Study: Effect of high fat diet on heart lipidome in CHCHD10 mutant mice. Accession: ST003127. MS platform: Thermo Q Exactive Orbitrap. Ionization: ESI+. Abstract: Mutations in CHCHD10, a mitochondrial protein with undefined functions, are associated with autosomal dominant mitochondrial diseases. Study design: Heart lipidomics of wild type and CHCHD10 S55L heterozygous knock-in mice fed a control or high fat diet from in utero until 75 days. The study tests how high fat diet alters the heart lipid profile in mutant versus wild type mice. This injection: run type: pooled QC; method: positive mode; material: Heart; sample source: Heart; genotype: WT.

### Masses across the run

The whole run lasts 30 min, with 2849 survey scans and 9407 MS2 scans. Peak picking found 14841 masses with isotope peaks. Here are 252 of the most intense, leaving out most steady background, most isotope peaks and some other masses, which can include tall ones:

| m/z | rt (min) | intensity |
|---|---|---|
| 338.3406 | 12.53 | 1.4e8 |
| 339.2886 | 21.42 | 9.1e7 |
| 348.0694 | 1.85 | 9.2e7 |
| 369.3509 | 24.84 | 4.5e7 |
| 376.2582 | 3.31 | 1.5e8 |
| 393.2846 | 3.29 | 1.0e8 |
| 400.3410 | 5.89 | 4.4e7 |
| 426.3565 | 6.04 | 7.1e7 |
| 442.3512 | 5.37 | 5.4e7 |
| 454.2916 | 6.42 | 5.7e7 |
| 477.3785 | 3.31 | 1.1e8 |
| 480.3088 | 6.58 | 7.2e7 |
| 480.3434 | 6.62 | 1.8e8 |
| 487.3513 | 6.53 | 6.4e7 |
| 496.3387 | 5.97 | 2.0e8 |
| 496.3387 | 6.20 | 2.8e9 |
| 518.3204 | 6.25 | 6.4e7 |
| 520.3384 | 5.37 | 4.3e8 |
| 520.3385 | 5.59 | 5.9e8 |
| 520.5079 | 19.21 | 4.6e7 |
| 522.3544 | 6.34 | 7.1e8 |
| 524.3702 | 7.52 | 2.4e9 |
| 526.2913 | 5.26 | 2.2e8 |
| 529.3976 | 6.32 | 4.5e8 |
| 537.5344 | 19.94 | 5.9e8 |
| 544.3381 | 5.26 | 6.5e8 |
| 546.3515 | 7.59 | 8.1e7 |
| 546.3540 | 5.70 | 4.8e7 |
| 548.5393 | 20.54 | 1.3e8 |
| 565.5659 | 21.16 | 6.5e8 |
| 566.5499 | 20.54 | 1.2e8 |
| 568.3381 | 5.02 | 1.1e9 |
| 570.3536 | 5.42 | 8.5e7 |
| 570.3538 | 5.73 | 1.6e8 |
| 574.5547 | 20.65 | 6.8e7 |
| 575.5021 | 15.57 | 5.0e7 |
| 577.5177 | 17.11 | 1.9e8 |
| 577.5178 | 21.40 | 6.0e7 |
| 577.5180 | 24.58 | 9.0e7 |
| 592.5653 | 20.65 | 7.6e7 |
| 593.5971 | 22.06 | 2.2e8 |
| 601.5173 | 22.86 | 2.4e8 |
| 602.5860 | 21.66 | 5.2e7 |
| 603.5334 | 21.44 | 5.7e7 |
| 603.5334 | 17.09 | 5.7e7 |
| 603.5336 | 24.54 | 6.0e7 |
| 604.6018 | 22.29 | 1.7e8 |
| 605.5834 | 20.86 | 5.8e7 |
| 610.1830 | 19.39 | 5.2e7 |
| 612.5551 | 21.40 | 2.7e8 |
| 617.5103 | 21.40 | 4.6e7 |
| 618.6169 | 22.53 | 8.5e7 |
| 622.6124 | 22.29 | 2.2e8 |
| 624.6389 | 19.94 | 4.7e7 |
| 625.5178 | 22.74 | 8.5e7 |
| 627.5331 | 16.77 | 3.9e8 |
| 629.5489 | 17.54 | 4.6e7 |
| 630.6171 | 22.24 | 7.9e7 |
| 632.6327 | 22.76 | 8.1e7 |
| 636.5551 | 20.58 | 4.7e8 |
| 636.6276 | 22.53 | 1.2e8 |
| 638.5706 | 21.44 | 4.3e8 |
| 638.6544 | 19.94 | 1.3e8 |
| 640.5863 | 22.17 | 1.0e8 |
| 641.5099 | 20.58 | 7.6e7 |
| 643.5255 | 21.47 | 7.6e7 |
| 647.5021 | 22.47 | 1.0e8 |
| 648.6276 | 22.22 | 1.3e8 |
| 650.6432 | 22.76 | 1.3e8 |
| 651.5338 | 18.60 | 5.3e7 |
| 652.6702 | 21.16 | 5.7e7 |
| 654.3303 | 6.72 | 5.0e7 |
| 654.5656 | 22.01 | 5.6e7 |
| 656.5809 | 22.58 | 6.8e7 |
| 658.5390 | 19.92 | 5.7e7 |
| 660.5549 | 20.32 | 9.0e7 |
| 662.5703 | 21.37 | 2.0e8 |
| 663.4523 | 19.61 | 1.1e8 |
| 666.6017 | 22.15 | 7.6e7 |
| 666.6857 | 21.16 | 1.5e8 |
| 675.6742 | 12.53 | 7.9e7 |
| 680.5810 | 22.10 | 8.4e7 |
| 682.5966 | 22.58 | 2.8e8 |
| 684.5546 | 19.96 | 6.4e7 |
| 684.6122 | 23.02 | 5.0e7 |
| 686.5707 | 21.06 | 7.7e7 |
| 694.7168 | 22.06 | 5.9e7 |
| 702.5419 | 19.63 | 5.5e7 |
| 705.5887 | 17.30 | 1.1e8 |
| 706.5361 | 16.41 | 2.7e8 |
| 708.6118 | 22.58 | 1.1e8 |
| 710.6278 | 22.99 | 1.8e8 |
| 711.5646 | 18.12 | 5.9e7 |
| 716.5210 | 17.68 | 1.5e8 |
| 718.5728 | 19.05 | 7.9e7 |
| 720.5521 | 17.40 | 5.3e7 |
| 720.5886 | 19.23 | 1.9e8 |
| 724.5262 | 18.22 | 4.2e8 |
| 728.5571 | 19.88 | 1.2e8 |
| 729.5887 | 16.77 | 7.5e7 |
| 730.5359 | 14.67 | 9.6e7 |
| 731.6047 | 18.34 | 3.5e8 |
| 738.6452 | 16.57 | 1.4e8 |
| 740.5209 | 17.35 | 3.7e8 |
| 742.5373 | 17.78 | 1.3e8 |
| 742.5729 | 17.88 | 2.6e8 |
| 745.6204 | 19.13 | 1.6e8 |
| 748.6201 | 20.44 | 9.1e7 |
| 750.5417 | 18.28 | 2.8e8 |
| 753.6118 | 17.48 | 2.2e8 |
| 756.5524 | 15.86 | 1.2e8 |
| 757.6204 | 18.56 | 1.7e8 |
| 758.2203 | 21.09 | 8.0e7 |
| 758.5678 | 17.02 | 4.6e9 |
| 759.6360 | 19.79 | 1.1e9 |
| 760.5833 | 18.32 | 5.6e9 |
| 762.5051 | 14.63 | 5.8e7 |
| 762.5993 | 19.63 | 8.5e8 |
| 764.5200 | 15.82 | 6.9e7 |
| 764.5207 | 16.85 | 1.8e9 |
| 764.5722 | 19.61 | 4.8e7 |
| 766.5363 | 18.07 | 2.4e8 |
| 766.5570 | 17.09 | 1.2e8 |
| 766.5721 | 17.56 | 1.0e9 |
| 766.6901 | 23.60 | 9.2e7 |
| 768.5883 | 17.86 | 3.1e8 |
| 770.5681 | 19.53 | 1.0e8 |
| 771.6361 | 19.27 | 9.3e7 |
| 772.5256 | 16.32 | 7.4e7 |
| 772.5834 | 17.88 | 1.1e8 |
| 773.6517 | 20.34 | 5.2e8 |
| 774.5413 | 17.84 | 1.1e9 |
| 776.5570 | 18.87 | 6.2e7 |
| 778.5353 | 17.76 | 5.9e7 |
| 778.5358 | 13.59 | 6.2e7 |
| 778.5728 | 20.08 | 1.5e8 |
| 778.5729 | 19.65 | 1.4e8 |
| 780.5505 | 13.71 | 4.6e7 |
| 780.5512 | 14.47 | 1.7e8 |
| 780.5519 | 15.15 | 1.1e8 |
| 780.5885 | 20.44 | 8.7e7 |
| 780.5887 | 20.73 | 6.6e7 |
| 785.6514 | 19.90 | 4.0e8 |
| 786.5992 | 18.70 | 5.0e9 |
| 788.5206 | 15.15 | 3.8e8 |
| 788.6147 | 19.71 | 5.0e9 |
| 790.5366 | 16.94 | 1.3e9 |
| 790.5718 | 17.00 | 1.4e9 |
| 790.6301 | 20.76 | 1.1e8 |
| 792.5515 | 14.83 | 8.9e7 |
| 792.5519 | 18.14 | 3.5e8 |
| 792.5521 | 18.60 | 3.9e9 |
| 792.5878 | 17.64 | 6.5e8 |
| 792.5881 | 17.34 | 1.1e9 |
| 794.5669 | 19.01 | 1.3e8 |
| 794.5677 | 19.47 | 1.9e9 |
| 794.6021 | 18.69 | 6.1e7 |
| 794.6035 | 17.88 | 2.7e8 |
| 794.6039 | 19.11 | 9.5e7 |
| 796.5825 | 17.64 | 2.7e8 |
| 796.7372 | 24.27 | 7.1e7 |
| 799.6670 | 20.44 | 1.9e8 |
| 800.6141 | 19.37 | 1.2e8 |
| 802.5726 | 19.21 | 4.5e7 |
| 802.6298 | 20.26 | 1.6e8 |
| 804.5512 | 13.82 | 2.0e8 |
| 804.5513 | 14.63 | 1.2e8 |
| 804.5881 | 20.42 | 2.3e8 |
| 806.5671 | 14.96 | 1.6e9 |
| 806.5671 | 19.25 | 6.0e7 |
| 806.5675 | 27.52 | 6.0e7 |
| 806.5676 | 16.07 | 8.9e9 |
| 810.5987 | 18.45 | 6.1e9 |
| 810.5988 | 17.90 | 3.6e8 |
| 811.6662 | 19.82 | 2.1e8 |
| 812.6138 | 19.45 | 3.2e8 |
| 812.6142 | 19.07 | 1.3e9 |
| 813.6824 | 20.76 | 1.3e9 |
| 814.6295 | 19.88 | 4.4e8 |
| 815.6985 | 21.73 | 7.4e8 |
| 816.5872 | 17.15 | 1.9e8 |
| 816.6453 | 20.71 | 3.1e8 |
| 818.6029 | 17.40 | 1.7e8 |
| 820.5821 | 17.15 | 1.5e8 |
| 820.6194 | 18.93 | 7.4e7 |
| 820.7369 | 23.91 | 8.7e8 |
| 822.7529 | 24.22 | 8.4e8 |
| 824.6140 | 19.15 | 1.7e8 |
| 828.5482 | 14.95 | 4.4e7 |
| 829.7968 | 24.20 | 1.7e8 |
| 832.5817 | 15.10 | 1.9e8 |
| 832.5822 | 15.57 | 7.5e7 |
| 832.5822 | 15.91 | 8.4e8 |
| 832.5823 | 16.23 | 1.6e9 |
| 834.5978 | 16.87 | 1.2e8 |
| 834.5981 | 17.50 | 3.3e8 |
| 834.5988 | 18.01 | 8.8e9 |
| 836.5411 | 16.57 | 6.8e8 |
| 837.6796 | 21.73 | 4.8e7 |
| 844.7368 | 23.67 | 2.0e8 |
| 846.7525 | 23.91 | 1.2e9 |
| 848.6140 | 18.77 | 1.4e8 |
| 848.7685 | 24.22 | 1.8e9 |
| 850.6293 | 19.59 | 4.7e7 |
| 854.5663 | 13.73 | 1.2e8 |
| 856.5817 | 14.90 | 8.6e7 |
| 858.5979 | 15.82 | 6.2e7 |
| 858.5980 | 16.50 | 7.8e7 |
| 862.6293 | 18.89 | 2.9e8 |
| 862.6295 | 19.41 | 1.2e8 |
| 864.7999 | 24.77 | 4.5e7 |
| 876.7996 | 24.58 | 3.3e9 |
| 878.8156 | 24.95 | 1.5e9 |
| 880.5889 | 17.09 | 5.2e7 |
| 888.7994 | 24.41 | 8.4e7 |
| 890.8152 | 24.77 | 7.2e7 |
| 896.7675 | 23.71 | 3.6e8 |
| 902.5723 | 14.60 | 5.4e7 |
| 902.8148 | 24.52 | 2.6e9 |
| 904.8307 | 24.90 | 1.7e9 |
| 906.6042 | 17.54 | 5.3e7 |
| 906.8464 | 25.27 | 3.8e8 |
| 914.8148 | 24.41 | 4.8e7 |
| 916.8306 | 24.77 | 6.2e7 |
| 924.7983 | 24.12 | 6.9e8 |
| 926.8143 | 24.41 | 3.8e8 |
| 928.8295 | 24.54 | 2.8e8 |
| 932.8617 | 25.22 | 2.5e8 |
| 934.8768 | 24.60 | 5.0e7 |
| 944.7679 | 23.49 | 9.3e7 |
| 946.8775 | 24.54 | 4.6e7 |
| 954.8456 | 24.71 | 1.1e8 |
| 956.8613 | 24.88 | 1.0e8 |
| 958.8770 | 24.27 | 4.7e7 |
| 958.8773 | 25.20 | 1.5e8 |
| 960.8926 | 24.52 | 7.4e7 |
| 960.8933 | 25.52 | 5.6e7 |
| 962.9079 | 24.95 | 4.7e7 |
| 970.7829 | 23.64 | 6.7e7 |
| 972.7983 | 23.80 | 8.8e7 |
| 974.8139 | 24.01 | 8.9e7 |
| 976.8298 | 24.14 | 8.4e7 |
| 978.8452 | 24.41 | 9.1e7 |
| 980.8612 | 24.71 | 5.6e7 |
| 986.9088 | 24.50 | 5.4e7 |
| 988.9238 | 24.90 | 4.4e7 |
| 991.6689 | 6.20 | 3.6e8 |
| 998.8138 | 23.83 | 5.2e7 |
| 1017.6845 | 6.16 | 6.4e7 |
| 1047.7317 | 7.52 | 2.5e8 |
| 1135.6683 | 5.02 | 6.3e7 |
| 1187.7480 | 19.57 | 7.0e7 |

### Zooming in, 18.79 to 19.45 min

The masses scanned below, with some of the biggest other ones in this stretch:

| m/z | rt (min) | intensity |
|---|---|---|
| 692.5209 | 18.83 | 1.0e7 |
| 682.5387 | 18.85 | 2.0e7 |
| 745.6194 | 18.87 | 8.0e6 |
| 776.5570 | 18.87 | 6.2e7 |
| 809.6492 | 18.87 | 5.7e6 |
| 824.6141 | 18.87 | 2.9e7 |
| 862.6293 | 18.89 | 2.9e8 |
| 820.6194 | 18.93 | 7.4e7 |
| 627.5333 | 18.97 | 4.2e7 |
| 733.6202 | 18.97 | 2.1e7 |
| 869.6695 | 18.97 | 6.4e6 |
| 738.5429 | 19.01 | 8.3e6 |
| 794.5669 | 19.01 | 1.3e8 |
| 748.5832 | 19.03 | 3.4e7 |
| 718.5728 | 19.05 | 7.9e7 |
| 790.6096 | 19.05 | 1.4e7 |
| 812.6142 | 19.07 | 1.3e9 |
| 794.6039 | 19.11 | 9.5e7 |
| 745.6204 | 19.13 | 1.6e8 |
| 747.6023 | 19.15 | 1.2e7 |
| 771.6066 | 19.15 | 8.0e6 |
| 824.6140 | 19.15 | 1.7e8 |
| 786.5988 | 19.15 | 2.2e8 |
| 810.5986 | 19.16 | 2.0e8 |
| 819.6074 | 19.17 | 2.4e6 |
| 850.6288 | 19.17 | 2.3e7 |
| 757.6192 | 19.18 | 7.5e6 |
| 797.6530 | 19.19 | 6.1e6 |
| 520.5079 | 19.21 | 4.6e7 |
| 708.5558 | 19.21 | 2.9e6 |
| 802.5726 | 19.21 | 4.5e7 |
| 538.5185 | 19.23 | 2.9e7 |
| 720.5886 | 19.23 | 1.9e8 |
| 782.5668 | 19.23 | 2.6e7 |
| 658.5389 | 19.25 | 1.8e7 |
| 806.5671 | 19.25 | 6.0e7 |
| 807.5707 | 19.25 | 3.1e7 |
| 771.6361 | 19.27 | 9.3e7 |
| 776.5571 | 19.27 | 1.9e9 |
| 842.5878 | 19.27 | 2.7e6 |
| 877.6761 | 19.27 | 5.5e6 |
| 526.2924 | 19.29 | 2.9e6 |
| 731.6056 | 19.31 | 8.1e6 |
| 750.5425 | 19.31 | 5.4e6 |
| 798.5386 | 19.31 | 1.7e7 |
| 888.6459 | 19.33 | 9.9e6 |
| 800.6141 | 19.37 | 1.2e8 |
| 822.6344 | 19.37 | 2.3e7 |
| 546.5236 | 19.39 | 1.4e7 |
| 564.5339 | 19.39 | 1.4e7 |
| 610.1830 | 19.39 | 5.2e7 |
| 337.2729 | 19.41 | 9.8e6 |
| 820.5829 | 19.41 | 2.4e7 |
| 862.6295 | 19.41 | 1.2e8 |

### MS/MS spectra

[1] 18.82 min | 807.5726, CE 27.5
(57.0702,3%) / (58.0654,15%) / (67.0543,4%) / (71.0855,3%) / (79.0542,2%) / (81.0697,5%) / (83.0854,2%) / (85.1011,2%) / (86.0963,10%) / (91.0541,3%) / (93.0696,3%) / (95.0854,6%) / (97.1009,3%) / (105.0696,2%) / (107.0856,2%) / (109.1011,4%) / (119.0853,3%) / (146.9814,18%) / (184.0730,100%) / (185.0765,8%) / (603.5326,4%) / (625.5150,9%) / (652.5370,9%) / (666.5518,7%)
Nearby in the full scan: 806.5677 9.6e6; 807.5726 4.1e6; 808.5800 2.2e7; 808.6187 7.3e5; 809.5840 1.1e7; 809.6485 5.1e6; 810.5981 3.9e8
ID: Ion formula C46H81NO8P+; adduct and structure open. Class: Glycerophospholipids. The selected precursor is its M+1 isotope peak.

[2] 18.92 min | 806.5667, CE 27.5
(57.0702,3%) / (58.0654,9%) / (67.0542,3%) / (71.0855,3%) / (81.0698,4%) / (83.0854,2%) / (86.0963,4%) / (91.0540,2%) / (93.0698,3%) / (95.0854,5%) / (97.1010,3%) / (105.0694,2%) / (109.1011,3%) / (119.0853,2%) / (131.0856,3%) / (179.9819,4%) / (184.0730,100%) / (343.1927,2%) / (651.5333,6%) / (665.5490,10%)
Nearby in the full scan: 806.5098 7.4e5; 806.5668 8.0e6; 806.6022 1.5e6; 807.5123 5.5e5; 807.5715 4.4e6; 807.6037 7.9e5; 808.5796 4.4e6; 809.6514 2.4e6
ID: Ion formula C46H81NO8P+; adduct and structure open. Class: Glycerophospholipids. A better scan would help confirm this.
Peak assignments: 665.5490 = C44H73O4+ | 95.0854 = C7H11+ | 81.0698 = C6H9+ | 58.0654 = C3H8N+

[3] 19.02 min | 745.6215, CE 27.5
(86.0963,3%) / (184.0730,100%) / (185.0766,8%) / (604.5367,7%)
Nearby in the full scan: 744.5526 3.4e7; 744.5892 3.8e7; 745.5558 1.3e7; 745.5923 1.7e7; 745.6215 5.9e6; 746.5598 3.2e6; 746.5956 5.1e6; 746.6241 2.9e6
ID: Likely the lipid SM 37:1;O2 (C42H85N2O6P, [M+H]+). The spectrum may be mixed.

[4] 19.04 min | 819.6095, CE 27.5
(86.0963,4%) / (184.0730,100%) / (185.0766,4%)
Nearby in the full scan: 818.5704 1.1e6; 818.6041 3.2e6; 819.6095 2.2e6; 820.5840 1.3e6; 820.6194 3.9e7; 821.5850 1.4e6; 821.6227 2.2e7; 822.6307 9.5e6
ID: Likely the lipid PC O-40:7 (C48H84NO7P, [M+H]+). The selected precursor is its M+1 isotope peak.

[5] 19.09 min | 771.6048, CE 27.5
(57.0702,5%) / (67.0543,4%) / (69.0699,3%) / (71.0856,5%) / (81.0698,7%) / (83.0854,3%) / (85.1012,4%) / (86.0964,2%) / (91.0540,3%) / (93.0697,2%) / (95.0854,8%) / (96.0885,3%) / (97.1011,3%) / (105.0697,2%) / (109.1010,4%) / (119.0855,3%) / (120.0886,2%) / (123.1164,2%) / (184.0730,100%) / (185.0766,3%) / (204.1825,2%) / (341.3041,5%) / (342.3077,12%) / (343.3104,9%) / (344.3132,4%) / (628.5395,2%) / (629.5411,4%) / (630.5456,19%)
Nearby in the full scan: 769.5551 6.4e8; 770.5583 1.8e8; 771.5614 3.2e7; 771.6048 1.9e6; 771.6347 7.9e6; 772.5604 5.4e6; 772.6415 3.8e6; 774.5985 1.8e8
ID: Fragments with one fitting formula: 95.0854 C7H11+, 81.0698 C6H9+, 71.0856 C5H11+, 57.0702 C4H9+. No formula scored well. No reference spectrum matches. The spectrum may be mixed.

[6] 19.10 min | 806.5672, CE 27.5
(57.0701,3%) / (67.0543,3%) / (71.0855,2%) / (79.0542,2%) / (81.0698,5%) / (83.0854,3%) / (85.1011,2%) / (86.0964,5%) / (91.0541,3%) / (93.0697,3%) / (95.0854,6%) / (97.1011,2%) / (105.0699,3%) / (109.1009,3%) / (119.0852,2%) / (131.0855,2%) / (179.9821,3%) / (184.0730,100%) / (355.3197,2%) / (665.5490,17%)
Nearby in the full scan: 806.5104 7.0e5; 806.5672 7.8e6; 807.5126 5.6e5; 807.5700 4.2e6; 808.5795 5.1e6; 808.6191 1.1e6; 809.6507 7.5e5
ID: Ion formula C46H81NO8P+; adduct and structure open. Class: Glycerophospholipids.
Peak assignments: 665.5490 = C44H73O4+ | 95.0854 = C7H11+ | 86.0964 = C5H12N+ | 81.0698 = C6H9+

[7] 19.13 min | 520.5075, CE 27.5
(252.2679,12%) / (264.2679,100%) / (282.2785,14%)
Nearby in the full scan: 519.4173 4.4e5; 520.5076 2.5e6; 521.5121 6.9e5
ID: [M+H-H2O]+ of Cer 18:1;O2/16:0, C34H67NO3 (rule-based lipid annotation).
Peak assignments: 282.2785 = C18H36NO+ | 264.2679 = C18H34N+ | 252.2679 = C17H34N+

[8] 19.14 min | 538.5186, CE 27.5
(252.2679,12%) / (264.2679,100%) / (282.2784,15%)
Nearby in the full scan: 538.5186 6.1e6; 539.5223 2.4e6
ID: [M+H]+ of Cer 18:1;O2/16:0, C34H67NO3 (rule-based lipid annotation).
Peak assignments: 282.2784 = C18H36NO+ | 264.2679 = C18H34N+ | 252.2679 = C17H34N+

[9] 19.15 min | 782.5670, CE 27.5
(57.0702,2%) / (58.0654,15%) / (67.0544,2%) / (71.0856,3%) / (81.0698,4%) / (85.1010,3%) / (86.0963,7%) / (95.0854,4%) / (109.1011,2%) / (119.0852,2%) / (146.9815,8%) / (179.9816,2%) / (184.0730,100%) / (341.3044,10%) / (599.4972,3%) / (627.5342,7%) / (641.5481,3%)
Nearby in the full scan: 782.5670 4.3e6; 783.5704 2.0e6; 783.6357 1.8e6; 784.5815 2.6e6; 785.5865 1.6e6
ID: Ion formula C42H82NNaO8P+; adduct and structure open. Class: Glycerophospholipids. This ion alone may not settle the call.
Peak assignments: 627.5342 = C41H71O4+ | 341.3044 = C21H41O3+ | 146.9815 = C2H5NaO4P+ | 95.0854 = C7H11+ | 86.0963 = C5H12N+ | 58.0654 = C3H8N+

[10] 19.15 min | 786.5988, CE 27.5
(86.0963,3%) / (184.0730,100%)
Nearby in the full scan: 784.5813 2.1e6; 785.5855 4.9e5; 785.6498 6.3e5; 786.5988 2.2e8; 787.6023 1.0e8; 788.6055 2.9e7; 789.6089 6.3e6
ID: Ion formula C44H85NO8P+; adduct and structure open. Class: Glycerophospholipids.

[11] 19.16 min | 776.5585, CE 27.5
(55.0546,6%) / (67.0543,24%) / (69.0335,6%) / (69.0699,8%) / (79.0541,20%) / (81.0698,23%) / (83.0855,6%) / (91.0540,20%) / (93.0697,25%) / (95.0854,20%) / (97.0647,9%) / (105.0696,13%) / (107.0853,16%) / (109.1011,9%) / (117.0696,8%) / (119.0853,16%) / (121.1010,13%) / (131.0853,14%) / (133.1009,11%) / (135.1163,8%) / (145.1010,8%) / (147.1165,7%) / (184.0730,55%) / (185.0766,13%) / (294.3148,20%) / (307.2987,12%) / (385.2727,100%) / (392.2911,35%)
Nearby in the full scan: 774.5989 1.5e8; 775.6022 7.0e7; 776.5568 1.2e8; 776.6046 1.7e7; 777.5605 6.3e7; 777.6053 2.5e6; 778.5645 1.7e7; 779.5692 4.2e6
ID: Ion formula C45H79NO7P+; adduct and structure open. Class: Glycerophospholipids.
Peak assignments: 392.2911 = C20H43NO4P+ | 385.2727 = C25H37O3+ | 307.2987 = C21H39O+ | 294.3148 = C20H40N+ | 147.1165 = C11H15+ | 145.1010 = C11H13+ | 135.1163 = C10H15+ | 133.1009 = C10H13+ | 131.0853 = C10H11+ | 121.1010 = C9H13+ | 119.0853 = C9H11+ | 117.0696 = C9H9+ | 109.1011 = C8H13+ | 107.0853 = C8H11+ | 105.0696 = C8H9+ | 97.0647 = C6H9O+ | 95.0854 = C7H11+ | 93.0697 = C7H9+ | 91.0540 = C7H7+ | 83.0855 = C6H11+ | 81.0698 = C6H9+ | 79.0541 = C6H7+ | 69.0699 = C5H9+ | 69.0335 = C4H5O+ | 67.0543 = C5H7+ | 55.0546 = C4H7+

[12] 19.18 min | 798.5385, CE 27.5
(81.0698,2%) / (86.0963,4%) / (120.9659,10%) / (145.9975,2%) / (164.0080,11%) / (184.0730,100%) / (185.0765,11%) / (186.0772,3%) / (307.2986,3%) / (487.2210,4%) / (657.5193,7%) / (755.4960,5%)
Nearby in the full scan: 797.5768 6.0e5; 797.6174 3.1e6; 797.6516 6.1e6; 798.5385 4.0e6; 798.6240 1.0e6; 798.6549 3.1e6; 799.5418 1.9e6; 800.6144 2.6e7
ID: Ion formula C42H82KNO8P+; adduct and structure open. Class: Glycerophospholipids. This ion alone may not settle the call.
Peak assignments: 755.4960 = C40H77KO8P+ (C2H5N lost) | 487.2210 = C22H41KO7P+

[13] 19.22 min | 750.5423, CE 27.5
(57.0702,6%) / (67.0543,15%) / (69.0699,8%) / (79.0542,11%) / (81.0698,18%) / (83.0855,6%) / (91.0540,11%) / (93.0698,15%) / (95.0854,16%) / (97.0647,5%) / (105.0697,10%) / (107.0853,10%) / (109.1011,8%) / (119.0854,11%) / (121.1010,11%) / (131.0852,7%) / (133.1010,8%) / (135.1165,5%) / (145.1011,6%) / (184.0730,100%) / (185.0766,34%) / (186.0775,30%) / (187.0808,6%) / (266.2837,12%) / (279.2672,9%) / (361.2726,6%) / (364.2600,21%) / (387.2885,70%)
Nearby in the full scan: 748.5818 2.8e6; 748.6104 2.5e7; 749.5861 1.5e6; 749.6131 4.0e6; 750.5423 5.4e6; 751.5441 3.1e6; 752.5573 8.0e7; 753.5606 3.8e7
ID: Ion formula C43H77NO7P+; adduct and structure open. Class: Glycerophospholipids.
Peak assignments: 387.2885 = C25H39O3+ | 364.2600 = C18H39NO4P+ | 361.2726 = C23H37O3+ | 279.2672 = C19H35O+ | 266.2837 = C18H36N+ | 145.1011 = C11H13+ | 135.1165 = C10H15+ | 133.1010 = C10H13+ | 131.0852 = C10H11+ | 121.1010 = C9H13+ | 119.0854 = C9H11+ | 109.1011 = C8H13+ | 107.0853 = C8H11+ | 105.0697 = C8H9+ | 97.0647 = C6H9O+ | 95.0854 = C7H11+ | 93.0698 = C7H9+ | 91.0540 = C7H7+ | 83.0855 = C6H11+ | 81.0698 = C6H9+ | 79.0542 = C6H7+ | 69.0699 = C5H9+ | 67.0543 = C5H7+ | 57.0702 = C4H9+

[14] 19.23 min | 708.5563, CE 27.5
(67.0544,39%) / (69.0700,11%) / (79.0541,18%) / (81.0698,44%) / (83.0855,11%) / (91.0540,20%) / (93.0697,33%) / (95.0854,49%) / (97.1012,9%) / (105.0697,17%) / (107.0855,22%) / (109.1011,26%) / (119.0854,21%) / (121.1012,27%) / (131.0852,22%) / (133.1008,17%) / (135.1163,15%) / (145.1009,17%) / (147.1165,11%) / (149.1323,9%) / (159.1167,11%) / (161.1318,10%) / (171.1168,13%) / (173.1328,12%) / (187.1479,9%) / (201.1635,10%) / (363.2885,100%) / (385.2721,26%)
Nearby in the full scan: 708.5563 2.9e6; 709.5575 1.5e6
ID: Ion C45H74NO5+, likely [M+NH4]+ of C45H70O5; structure open. Class: Glycerolipids.
Peak assignments: 385.2721 = C25H37O3+ | 363.2885 = C23H39O3+ | 201.1635 = C15H21+ | 187.1479 = C14H19+ | 173.1328 = C13H17+ | 171.1168 = C13H15+ | 161.1318 = C12H17+ | 159.1167 = C12H15+ | 149.1323 = C11H17+ | 147.1165 = C11H15+ | 145.1009 = C11H13+ | 135.1163 = C10H15+ | 133.1008 = C10H13+ | 131.0852 = C10H11+ | 121.1012 = C9H13+ | 119.0854 = C9H11+ | 109.1011 = C8H13+ | 107.0855 = C8H11+ | 105.0697 = C8H9+ | 97.1012 = C7H13+ | 95.0854 = C7H11+ | 93.0697 = C7H9+ | 91.0540 = C7H7+ | 83.0855 = C6H11+ | 81.0698 = C6H9+ | 79.0541 = C6H7+ | 69.0700 = C5H9+ | 67.0544 = C5H7+

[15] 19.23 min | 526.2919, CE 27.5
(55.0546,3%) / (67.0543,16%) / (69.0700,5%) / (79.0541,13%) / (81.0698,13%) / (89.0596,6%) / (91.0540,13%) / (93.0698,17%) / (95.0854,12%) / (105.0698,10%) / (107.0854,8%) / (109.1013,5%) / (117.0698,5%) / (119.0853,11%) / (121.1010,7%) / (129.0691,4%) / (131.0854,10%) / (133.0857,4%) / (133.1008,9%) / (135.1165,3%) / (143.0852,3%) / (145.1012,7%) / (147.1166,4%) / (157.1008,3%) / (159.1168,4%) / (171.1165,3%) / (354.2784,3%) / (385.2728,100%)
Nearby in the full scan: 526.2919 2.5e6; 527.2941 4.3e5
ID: Level 3: LPE 22:6 | C27H44NO7P | [M+H]+.
Peak assignments: 385.2728 = C25H37O3+ | 147.1166 = C11H15+ | 145.1012 = C11H13+ | 133.1008 = C10H13+ | 131.0854 = C10H11+ | 121.1010 = C9H13+ | 119.0853 = C9H11+ | 117.0698 = C9H9+ | 109.1013 = C8H13+ | 107.0854 = C8H11+ | 105.0698 = C8H9+ | 95.0854 = C7H11+ | 93.0698 = C7H9+ | 91.0540 = C7H7+ | 81.0698 = C6H9+ | 79.0541 = C6H7+ | 69.0700 = C5H9+ | 67.0543 = C5H7+

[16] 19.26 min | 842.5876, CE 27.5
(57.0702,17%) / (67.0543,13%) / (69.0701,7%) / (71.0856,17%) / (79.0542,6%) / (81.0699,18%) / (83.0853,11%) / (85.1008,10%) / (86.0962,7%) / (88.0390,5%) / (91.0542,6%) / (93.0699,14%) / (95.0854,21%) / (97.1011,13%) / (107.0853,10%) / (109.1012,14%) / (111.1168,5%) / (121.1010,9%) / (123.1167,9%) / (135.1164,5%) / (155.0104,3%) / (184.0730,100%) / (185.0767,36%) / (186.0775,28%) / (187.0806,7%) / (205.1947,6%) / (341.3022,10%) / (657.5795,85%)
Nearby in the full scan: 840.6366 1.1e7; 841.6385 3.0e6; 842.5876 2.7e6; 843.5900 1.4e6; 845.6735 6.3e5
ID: Level 3: PS 40:3 | C46H84NO10P | [M+H]+.
Peak assignments: 657.5795 = C43H77O4+ | 205.1947 = C15H25+ | 135.1164 = C10H15+ | 123.1167 = C9H15+ | 121.1010 = C9H13+ | 111.1168 = C8H15+ | 109.1012 = C8H13+ | 107.0853 = C8H11+ | 97.1011 = C7H13+ | 95.0854 = C7H11+ | 93.0699 = C7H9+ | 91.0542 = C7H7+ | 88.0390 = C3H6NO2+ | 85.1008 = C6H13+ | 83.0853 = C6H11+ | 81.0699 = C6H9+ | 79.0542 = C6H7+ | 71.0856 = C5H11+ | 69.0701 = C5H9+ | 67.0543 = C5H7+ | 57.0702 = C4H9+

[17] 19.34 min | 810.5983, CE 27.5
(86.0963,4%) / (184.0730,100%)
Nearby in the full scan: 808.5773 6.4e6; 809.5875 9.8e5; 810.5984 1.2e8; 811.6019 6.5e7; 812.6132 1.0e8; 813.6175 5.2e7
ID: Ion C46H85NO8P+, likely [M+H]+ of C46H84NO8P; structure open. Class: Glycerophospholipids.

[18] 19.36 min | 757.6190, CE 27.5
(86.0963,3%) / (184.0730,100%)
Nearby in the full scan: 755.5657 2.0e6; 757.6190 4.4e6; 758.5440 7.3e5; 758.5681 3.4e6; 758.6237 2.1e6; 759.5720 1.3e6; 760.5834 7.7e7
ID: [M+H]+ of SM 38:2;O2, C43H85N2O6P.

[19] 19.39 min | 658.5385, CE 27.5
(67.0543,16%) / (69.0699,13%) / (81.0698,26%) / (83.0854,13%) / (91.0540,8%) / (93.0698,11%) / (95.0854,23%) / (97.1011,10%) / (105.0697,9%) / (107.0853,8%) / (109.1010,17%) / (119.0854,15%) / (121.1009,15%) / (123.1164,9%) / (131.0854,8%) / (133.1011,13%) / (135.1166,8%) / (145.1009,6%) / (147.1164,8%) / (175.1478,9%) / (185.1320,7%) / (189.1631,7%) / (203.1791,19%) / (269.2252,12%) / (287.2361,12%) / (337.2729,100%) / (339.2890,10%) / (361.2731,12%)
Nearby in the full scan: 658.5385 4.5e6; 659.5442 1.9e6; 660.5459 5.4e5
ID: Ion formula probably C41H72NO5+.
Peak assignments: 361.2731 = C23H37O3+ | 339.2890 = C21H39O3+ | 337.2729 = C21H37O3+ | 287.2361 = C20H31O+ | 269.2252 = C20H29+ | 203.1791 = C15H23+ | 189.1631 = C14H21+ | 185.1320 = C14H17+ | 175.1478 = C13H19+ | 147.1164 = C11H15+ | 145.1009 = C11H13+ | 135.1166 = C10H15+ | 133.1011 = C10H13+ | 131.0854 = C10H11+ | 123.1164 = C9H15+ | 121.1009 = C9H13+ | 119.0854 = C9H11+ | 109.1010 = C8H13+ | 107.0853 = C8H11+ | 105.0697 = C8H9+ | 97.1011 = C7H13+ | 95.0854 = C7H11+ | 93.0698 = C7H9+ | 91.0540 = C7H7+ | 83.0854 = C6H11+ | 81.0698 = C6H9+ | 69.0699 = C5H9+ | 67.0543 = C5H7+

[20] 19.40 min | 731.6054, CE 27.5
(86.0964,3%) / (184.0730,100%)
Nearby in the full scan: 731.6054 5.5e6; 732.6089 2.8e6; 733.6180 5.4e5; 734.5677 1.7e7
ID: Ion formula C41H84N2O6P+; adduct and structure open. Class: Sphingolipids.

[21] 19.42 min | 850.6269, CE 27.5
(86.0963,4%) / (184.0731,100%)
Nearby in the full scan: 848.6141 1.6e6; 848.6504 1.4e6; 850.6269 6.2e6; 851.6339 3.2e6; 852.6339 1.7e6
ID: Ion C49H89NO8P+, likely [M+H]+ of C49H88NO8P; structure open. Class: Glycerophospholipids.
Peak assignments: 86.0963 = C5H12N+

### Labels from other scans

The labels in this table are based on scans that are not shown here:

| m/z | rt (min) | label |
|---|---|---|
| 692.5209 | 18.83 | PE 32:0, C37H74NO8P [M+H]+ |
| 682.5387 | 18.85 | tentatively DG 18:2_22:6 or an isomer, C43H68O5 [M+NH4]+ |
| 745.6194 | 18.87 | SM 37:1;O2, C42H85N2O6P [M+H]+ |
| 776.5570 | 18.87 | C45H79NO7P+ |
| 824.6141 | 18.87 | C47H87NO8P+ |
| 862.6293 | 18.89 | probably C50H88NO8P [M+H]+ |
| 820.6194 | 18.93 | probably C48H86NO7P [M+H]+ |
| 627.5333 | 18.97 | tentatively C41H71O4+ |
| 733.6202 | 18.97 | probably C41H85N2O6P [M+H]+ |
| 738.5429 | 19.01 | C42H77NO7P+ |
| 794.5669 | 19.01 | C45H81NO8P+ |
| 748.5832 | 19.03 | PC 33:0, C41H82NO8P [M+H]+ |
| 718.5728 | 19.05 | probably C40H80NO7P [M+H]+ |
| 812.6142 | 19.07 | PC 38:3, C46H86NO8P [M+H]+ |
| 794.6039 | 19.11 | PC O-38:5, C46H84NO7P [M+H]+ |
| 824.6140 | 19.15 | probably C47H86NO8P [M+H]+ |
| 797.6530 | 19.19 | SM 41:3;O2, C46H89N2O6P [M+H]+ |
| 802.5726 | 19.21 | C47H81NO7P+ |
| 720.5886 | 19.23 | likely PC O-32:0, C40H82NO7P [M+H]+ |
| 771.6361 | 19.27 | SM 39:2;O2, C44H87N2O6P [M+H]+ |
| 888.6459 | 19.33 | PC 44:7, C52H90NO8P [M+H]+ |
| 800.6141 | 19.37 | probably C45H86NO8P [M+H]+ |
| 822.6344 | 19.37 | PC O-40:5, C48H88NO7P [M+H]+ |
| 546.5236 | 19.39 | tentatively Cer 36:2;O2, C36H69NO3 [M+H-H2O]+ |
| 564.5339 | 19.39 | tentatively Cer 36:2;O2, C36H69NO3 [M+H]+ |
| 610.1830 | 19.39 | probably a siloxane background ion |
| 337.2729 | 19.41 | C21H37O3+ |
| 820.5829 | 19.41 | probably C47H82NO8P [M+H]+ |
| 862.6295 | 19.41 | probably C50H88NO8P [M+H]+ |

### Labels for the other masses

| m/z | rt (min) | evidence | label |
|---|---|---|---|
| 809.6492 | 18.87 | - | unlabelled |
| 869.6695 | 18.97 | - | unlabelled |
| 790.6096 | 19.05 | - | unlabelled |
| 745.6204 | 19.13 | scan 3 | likely SM 37:1;O2, C42H85N2O6P [M+H]+ (the spectrum may be mixed) |
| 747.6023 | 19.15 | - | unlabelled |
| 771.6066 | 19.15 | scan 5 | unlabelled |
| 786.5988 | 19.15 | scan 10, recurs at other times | C44H85NO8P+ (perhaps background, or a peak's tail) |
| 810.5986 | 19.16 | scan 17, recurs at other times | probably C46H84NO8P [M+H]+ (perhaps background, or a peak's tail) |
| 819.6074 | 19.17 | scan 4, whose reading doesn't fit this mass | unlabelled |
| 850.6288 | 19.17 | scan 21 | probably C49H88NO8P [M+H]+ |
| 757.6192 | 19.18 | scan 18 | SM 38:2;O2, C43H85N2O6P [M+H]+ |
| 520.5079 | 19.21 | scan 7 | Cer 18:1;O2/16:0, C34H67NO3 [M+H-H2O]+ |
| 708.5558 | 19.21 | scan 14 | probably C45H70O5 [M+NH4]+ |
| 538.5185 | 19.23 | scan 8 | Cer 18:1;O2/16:0, C34H67NO3 [M+H]+ |
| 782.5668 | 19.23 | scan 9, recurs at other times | probably C42H82NNaO8P+ (perhaps background, or a peak's tail) |
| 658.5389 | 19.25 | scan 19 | tentatively C41H72NO5+ |
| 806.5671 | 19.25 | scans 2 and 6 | probably C46H81NO8P+ |
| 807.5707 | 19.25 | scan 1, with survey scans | probably an isotope peak of 806.5671 |
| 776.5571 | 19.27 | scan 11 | C45H79NO7P+ |
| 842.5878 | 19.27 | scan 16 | PS 40:3, C46H84NO10P [M+H]+ |
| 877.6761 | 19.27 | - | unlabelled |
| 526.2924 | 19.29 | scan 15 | LPE 22:6, C27H44NO7P [M+H]+ |
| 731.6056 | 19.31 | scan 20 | C41H84N2O6P+ |
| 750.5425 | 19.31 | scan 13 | C43H77NO7P+ |
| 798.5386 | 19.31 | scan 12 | probably C42H82KNO8P+ |